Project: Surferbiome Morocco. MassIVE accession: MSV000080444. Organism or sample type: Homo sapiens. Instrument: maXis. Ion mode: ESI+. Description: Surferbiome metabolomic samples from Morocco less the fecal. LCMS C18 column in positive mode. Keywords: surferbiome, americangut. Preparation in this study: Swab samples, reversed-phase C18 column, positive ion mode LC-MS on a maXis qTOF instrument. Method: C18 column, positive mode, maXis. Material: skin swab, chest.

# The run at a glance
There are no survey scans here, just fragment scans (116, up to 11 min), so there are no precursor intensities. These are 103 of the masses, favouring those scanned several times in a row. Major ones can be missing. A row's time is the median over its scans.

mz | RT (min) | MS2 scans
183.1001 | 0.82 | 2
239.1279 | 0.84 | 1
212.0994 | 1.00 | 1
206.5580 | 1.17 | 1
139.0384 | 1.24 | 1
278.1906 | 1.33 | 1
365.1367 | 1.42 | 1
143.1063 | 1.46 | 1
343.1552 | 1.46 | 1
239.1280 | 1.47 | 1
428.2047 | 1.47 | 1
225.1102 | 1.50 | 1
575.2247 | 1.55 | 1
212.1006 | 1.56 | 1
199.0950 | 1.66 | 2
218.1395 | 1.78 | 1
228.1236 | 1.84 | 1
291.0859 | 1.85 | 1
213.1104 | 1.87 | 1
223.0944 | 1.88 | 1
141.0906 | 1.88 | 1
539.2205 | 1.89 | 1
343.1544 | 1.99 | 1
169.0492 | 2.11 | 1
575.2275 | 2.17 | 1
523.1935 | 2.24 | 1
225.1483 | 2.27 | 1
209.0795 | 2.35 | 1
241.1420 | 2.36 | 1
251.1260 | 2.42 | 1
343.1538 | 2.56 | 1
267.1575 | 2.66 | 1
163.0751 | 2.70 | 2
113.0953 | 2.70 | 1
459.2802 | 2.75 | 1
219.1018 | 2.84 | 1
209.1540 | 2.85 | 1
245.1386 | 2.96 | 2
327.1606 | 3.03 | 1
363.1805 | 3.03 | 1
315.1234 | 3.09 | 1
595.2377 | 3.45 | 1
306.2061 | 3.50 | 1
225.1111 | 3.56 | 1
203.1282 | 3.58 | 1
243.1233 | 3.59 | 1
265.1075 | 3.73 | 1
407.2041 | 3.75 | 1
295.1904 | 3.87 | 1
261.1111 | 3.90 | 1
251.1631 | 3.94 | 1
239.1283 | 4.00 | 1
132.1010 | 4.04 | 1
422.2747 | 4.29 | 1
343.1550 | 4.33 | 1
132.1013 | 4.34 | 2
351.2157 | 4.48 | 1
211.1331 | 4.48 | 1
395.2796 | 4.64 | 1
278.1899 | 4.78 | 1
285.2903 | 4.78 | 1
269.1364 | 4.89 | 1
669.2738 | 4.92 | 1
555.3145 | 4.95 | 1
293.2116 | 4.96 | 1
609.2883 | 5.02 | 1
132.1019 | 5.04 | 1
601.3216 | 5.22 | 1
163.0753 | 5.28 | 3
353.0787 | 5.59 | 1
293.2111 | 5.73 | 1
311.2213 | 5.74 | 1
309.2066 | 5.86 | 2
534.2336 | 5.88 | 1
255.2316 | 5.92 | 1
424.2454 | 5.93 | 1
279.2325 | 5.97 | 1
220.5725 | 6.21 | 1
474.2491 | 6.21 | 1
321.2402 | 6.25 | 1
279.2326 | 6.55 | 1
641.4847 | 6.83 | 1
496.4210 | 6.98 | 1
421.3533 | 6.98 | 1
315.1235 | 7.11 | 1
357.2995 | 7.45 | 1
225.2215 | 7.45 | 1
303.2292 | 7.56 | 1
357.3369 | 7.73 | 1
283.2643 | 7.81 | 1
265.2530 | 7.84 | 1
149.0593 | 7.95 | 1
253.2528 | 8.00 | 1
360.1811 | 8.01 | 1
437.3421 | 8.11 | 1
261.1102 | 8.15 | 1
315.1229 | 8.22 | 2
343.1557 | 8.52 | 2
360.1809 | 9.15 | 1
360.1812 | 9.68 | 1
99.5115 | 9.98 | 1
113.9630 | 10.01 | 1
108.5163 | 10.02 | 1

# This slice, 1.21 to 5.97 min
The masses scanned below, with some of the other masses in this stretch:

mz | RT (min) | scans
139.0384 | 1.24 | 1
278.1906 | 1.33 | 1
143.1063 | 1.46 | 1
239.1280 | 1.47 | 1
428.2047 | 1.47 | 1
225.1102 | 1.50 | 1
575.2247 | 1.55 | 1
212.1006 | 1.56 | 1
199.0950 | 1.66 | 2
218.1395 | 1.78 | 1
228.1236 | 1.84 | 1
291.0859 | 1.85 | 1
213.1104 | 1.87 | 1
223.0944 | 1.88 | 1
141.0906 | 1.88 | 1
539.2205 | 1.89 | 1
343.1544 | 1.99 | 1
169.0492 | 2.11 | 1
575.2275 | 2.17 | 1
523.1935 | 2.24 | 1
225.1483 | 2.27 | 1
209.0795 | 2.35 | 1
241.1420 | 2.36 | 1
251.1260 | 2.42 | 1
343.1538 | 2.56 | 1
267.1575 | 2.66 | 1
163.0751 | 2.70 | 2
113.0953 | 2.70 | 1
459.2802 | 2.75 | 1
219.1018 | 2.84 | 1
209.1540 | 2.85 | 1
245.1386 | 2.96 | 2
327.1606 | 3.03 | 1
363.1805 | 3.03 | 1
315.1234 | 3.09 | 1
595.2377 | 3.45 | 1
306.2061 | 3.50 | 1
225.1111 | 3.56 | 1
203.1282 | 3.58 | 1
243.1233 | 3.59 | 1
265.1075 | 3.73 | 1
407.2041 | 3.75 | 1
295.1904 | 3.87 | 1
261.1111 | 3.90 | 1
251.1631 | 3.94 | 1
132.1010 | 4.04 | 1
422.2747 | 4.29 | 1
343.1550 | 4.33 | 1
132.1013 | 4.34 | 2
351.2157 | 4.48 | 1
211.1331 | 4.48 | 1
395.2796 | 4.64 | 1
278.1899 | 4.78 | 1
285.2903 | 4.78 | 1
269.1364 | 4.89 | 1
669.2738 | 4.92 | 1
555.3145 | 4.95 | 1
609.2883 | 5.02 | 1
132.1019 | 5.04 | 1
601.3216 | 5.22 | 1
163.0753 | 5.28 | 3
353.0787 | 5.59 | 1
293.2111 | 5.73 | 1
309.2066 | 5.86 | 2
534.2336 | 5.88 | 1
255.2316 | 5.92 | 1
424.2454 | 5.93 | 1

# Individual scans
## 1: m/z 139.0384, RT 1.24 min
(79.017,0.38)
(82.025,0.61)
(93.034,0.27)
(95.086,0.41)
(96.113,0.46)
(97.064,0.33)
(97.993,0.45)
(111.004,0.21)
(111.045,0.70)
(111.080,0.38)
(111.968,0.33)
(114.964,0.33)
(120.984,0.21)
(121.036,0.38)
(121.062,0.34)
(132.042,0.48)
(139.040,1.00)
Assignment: Ion formula probably C7H7O3+. A better scan would help confirm this. Much of the strong signal is not assigned to this ion.

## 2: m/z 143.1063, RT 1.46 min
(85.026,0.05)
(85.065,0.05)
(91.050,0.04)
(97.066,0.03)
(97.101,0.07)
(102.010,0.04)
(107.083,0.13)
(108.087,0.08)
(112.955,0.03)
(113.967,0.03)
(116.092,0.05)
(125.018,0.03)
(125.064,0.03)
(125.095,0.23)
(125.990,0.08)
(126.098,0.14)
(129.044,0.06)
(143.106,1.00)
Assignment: Mass differences fit H2O to 125.095, CH2O2 to 97.101. Small ions: 97.101 C7H13+.

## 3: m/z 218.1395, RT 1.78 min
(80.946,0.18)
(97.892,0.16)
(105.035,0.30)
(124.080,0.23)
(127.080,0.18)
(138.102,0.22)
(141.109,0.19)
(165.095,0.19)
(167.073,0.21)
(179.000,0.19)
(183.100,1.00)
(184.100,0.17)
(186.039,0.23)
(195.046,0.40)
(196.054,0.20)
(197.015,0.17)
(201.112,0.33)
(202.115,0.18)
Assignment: Ion formula C10H20NO4+; adduct and structure open. A better scan would help confirm this. Much of the strong signal is not assigned to this ion.

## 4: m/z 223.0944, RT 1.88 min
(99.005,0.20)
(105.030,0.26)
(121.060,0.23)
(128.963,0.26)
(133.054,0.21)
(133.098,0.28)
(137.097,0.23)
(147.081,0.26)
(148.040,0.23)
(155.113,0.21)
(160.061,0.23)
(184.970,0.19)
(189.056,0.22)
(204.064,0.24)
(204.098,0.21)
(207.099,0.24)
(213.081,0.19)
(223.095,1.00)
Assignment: Ion formula probably C10H16NaO4+. Another ion of the same compound would help confirm this.

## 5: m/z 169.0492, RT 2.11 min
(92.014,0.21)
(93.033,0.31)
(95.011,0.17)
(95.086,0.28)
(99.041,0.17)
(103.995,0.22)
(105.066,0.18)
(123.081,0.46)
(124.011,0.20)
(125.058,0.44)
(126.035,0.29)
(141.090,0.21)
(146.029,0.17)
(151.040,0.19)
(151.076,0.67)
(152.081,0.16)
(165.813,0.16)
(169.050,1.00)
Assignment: Ion formula probably C8H9O4+. A better scan would help confirm this. Much of the strong signal is not assigned to this ion.

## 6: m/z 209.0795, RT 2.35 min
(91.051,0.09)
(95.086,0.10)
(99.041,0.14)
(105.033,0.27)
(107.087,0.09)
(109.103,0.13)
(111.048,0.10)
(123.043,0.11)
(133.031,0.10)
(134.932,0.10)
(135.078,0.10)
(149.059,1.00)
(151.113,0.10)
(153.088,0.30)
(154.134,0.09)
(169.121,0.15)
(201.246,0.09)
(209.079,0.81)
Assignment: Ion formula probably C9H14NaO4+.
Peaks: 95.086 C7H11+; 99.041 C3H8NaO2+; 107.087 C8H11+; 123.043 C5H8NaO2+; 135.078 C7H12NaO+; 149.059 C7H10NaO2+; 153.088 C7H14NaO2+; 209.079 C9H14NaO4+ precursor

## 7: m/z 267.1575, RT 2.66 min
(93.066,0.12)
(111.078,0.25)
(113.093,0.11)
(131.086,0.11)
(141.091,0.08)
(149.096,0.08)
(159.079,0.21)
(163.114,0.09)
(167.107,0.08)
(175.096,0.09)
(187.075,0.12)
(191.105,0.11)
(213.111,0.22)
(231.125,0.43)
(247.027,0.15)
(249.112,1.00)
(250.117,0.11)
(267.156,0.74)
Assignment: Ion formula C13H24NaO4+; adduct and structure open. A better scan would help confirm this.

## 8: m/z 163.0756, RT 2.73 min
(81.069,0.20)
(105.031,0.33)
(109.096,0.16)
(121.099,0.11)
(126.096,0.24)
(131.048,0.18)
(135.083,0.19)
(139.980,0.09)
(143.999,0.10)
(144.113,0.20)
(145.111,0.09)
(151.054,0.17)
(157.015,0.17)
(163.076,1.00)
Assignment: Ion formula probably C10H11O2+. A better scan would help confirm this.

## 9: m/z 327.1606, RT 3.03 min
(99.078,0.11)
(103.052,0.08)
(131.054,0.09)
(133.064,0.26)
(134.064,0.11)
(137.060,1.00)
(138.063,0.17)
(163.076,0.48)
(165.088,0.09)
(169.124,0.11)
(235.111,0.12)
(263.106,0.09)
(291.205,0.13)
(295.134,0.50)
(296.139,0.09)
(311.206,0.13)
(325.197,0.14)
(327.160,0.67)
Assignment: Ion formula C20H23O4+; adduct and structure open. Possibly formed in the source.
Peaks: 137.060 C8H9O2+; 163.076 C10H11O2+; 169.124 C10H17O2+; 295.134 C19H19O3+; 327.160 C20H23O4+ precursor

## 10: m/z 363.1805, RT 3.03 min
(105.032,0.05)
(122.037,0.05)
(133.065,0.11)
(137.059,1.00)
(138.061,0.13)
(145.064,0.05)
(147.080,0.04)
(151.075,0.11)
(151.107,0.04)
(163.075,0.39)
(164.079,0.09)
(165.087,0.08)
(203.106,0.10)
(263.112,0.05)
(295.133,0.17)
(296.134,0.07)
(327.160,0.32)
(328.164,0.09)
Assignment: [M+H]+ of C20H26O6, probably Secoisolariciresinol, COc1cc(CC(CO)C(CO)Cc2ccc(O)c(OC)c2)ccc1O.
Possible structures for C20H26O6 [M+H]+ (probability): Secoisolariciresinol, COc1cc(CC(CO)C(CO)Cc2ccc(O)c(OC)c2)ccc1O (0.87); something else (0.13)
Peaks: 133.065 C9H9O+; 137.059 C8H9O2+ (*Cc1ccc(O)c(OC)c1); 147.080 C10H11O+; 151.075 C9H11O2+; 163.075 C10H11O2+; 295.133 C19H19O3+; 327.160 C20H23O4+

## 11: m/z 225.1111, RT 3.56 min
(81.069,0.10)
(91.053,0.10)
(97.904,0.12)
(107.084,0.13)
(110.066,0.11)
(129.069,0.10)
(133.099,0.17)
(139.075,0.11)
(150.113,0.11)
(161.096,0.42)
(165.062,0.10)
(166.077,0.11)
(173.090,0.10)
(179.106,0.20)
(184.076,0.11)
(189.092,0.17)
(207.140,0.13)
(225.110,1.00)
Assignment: Ion formula probably C10H18NaO4+.
Possible structures for C10H18O4 [M+Na]+ (probability): Sebacic acid, O=C(O)CCCCCCCCC(=O)O (0.26); COC(=O)CCCCCCCC(=O)O (0.13); something else (0.61)
Peaks: 161.096 C9H14NaO+; 179.106 C9H16NaO2+; 225.110 C10H18NaO4+ precursor

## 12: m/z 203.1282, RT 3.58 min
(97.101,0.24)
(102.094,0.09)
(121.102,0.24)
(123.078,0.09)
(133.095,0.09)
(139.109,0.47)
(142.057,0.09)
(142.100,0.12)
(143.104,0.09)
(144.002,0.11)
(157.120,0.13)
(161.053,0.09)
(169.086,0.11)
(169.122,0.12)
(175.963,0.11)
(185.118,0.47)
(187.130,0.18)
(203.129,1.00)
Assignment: Ion formula probably C10H19O4+.

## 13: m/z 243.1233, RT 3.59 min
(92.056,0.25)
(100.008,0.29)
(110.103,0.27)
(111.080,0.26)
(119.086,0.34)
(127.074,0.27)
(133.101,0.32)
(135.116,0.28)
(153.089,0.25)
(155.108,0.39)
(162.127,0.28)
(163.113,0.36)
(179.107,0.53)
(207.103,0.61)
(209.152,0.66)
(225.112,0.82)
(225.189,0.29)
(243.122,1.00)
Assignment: Mass differences fit H2O to 225.112, 2 H2O to 207.103, CH2O2 + H2O to 179.107, C5H8O4 to 111.080.

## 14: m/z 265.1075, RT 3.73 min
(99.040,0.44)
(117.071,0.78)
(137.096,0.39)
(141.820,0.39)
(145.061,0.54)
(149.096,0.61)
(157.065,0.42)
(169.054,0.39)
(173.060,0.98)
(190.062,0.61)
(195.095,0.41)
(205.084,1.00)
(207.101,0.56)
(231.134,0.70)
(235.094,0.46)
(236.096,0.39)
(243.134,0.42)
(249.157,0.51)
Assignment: Ion formula probably C14H17O5+. A better scan would help confirm this. Much of the strong signal is not assigned to this ion.

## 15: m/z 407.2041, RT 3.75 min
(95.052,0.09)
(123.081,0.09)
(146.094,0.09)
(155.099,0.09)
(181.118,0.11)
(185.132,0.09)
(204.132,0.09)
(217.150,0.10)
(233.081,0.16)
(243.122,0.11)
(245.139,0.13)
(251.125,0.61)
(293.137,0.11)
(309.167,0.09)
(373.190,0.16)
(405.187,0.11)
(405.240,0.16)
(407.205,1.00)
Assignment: Ranked ion formulas (unconfirmed): C21H28FN2O5+, score 0.20.

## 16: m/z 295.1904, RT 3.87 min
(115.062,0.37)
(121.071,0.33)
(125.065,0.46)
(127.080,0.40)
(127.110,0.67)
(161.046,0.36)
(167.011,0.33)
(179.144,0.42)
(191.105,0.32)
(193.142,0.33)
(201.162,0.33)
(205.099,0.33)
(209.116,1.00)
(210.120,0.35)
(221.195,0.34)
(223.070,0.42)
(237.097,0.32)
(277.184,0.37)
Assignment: Ion formula probably C17H27O4+. A better scan would help confirm this. Much of the strong signal is not assigned to this ion.

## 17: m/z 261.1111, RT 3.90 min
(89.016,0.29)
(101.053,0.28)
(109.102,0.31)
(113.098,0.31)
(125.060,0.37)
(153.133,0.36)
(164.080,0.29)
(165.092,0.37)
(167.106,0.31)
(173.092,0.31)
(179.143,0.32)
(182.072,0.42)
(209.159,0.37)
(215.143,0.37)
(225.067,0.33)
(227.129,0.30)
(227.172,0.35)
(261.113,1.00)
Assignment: Ion formula probably C13H18NaO4+. Another ion of the same compound would help confirm this. Much of the strong signal is not assigned to this ion.

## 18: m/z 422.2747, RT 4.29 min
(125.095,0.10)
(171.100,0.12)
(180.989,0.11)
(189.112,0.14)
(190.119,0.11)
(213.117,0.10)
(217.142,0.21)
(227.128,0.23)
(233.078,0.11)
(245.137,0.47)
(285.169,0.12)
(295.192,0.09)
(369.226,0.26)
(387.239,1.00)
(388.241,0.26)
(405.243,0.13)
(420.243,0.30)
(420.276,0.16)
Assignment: Ion C21H38F2NO5+, likely [M+NH4]+ of C21H34F2O5; structure open.
Possible structures for C21H34F2O5 [M+NH4]+ (probability): cobiprostone, CCC(C)CC(F)(F)C1(O)CCC2C(CC(=O)C2CCCCCCC(=O)O)O1 (0.46); something else (0.54)
Peaks: 171.100 C10H13F2+; 189.112 C9H17O4+; 245.137 C13H19F2O2+; 369.226 C21H31F2O3+; 387.239 C21H33F2O4+

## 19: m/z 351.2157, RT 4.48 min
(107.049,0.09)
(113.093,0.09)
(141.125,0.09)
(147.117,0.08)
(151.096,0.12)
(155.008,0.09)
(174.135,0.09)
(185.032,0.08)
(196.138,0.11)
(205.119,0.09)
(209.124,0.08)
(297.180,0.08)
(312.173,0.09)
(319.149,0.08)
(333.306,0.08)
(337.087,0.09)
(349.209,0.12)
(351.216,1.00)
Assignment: Ion formula probably C18H32NaO5+. Another ion of the same compound would help confirm this.

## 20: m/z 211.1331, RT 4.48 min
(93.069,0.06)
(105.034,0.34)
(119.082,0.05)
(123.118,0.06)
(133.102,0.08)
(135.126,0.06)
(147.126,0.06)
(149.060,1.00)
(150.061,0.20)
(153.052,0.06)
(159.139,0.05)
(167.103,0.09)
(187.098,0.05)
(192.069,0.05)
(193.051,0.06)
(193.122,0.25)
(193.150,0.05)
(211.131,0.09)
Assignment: Ion C12H19O3+, likely [M+H]+ of C12H18O3; structure open. A better scan would help confirm this.
Peaks: 93.069 C7H9+; 105.034 C7H5O+; 123.118 C9H15+; 133.102 C10H13+; 149.060 C9H9O2+; 193.122 C12H17O2+

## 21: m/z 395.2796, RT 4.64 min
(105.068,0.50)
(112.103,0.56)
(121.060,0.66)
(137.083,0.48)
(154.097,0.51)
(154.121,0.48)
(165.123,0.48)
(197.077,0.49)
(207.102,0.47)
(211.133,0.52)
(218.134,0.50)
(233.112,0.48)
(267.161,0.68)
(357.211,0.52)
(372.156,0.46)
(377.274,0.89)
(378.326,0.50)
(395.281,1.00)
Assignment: Ion formula probably C23H39O5+. A better scan would help confirm this. Much of the strong signal is not assigned to this ion.

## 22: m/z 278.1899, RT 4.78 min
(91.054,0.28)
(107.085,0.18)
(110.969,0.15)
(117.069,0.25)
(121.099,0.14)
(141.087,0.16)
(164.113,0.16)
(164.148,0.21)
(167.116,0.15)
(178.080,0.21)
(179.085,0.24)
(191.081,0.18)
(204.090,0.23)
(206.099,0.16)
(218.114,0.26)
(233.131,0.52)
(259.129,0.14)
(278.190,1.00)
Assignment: Ion formula probably C20H24N+. A better scan would help confirm this. Much of the strong signal is not assigned to this ion.

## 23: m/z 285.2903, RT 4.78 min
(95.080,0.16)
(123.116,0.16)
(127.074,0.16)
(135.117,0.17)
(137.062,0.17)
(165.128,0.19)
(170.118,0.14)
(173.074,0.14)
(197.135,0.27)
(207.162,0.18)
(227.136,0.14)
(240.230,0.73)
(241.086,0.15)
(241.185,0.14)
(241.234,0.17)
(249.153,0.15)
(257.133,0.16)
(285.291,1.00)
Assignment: Ion formula probably C17H37N2O+. A better scan would help confirm this. Much of the strong signal is not assigned to this ion.

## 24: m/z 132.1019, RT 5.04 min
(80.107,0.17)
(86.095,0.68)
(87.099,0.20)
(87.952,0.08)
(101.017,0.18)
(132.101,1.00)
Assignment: Mass differences fit CH2O2 to 86.095. Small ions: 86.095 C5H12N+. Possible markers: 86.095 (leucine or isoleucine immonium). Ranked ion formulas (unconfirmed): C6H14NO2+, score 0.13.

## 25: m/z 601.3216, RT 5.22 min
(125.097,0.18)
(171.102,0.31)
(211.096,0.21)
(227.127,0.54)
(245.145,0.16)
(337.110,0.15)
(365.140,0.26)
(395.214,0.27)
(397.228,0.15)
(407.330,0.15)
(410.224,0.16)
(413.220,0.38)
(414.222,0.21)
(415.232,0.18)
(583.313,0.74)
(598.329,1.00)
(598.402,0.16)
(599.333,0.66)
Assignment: Mass differences fit H2O to 583.313.

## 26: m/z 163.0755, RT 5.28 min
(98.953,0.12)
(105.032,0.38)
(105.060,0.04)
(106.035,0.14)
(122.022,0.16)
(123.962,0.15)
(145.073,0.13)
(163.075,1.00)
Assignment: Ion formula C10H11O2+; adduct and structure open. A better scan would help confirm this.

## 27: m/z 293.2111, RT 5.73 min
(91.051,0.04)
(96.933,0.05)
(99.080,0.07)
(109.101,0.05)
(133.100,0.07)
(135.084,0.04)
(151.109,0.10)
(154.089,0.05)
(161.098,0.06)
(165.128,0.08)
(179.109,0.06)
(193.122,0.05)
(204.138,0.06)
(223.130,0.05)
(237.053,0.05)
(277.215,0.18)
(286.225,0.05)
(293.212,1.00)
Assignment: Ion formula probably C18H29O3+. A better scan would help confirm this.

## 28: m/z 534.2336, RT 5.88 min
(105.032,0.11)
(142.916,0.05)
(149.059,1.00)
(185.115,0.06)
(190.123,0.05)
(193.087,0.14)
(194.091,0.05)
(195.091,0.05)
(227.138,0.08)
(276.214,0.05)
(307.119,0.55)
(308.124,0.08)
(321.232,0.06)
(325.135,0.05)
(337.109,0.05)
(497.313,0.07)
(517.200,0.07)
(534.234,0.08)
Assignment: Ion formula probably C27H36NO10+. A better scan would help confirm this.

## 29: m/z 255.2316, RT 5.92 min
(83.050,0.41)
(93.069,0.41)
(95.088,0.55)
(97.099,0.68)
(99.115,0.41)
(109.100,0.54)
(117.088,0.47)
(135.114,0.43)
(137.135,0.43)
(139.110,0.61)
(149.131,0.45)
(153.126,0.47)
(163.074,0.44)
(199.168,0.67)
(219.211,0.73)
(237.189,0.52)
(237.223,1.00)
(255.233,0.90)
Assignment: Ion formula probably C16H31O2+.

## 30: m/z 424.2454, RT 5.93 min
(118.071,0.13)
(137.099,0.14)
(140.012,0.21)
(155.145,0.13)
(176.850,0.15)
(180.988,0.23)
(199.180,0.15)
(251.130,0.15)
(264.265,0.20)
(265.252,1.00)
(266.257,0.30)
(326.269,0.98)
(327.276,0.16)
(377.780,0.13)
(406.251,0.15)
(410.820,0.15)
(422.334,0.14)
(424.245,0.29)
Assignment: Mass differences fit H3PO4 to 326.269.

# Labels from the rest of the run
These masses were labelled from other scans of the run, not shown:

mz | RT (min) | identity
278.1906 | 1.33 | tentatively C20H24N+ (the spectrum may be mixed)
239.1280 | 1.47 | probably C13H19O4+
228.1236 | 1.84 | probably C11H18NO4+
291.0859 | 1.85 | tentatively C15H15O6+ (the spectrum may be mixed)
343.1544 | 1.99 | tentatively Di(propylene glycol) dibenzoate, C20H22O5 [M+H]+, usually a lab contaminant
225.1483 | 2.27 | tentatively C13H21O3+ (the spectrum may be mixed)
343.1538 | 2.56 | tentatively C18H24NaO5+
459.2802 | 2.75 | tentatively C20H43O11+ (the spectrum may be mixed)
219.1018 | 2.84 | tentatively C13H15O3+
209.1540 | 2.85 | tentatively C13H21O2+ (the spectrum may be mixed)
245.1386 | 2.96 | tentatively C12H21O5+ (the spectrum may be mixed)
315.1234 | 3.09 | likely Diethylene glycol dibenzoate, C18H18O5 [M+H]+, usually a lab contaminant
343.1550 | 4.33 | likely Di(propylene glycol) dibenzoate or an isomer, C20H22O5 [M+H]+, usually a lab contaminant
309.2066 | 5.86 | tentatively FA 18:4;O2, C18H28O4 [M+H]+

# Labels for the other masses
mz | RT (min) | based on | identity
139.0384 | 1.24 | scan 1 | tentatively C7H7O3+ (the spectrum may be mixed)
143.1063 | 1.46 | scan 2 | unknown
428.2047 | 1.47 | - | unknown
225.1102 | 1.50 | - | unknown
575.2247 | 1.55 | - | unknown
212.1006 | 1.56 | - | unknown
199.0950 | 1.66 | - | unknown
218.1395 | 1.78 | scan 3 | probably C10H20NO4+ (the spectrum may be mixed)
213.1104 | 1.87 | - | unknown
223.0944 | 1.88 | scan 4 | tentatively C10H16NaO4+
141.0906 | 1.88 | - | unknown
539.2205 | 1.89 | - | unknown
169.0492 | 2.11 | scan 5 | tentatively C8H9O4+ (the spectrum may be mixed)
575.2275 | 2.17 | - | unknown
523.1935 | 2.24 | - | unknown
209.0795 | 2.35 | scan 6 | tentatively C9H14NaO4+
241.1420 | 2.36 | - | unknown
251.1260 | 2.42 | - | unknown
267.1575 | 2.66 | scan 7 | probably C13H24NaO4+
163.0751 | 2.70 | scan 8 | tentatively C10H11O2+
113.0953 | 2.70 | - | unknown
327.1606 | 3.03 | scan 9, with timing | probably [M+H-2H2O]+ of the molecule that gives 363.1805 (likely Secoisolariciresinol)
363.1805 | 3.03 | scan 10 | likely Secoisolariciresinol, C20H26O6 [M+H]+
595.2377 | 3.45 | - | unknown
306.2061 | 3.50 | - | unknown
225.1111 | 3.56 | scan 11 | tentatively C10H18NaO4+
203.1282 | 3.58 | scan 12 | tentatively C10H19O4+
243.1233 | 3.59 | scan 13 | unknown
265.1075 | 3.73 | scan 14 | tentatively C14H17O5+ (the spectrum may be mixed)
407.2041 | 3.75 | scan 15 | unknown
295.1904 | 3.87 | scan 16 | tentatively C17H27O4+ (the spectrum may be mixed)
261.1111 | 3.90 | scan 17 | tentatively C13H18NaO4+ (the spectrum may be mixed)
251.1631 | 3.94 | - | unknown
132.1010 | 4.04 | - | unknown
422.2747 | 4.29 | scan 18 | probably C21H34F2O5 [M+NH4]+
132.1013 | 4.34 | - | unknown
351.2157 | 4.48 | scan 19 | tentatively C18H32NaO5+
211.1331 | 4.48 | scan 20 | probably C12H18O3 [M+H]+
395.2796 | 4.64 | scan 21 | tentatively C23H39O5+ (the spectrum may be mixed)
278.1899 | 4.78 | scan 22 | tentatively C20H24N+ (the spectrum may be mixed)
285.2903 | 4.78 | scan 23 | tentatively C17H37N2O+ (the spectrum may be mixed)
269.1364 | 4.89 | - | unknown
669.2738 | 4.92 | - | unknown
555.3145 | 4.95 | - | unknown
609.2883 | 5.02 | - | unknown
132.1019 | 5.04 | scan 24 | unknown
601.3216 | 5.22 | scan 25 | unknown
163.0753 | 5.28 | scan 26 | probably C10H11O2+
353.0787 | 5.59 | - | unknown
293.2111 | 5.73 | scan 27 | tentatively C18H29O3+
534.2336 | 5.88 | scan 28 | tentatively C27H36NO10+
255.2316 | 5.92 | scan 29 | tentatively C16H31O2+
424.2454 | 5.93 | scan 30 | unknown

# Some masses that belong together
- At 3.03 min, 2 masses probably come from one molecule, likely Secoisolariciresinol (C20H26O6): 363.1805 [M+H]+ and 327.1606 [M+H-2H2O]+.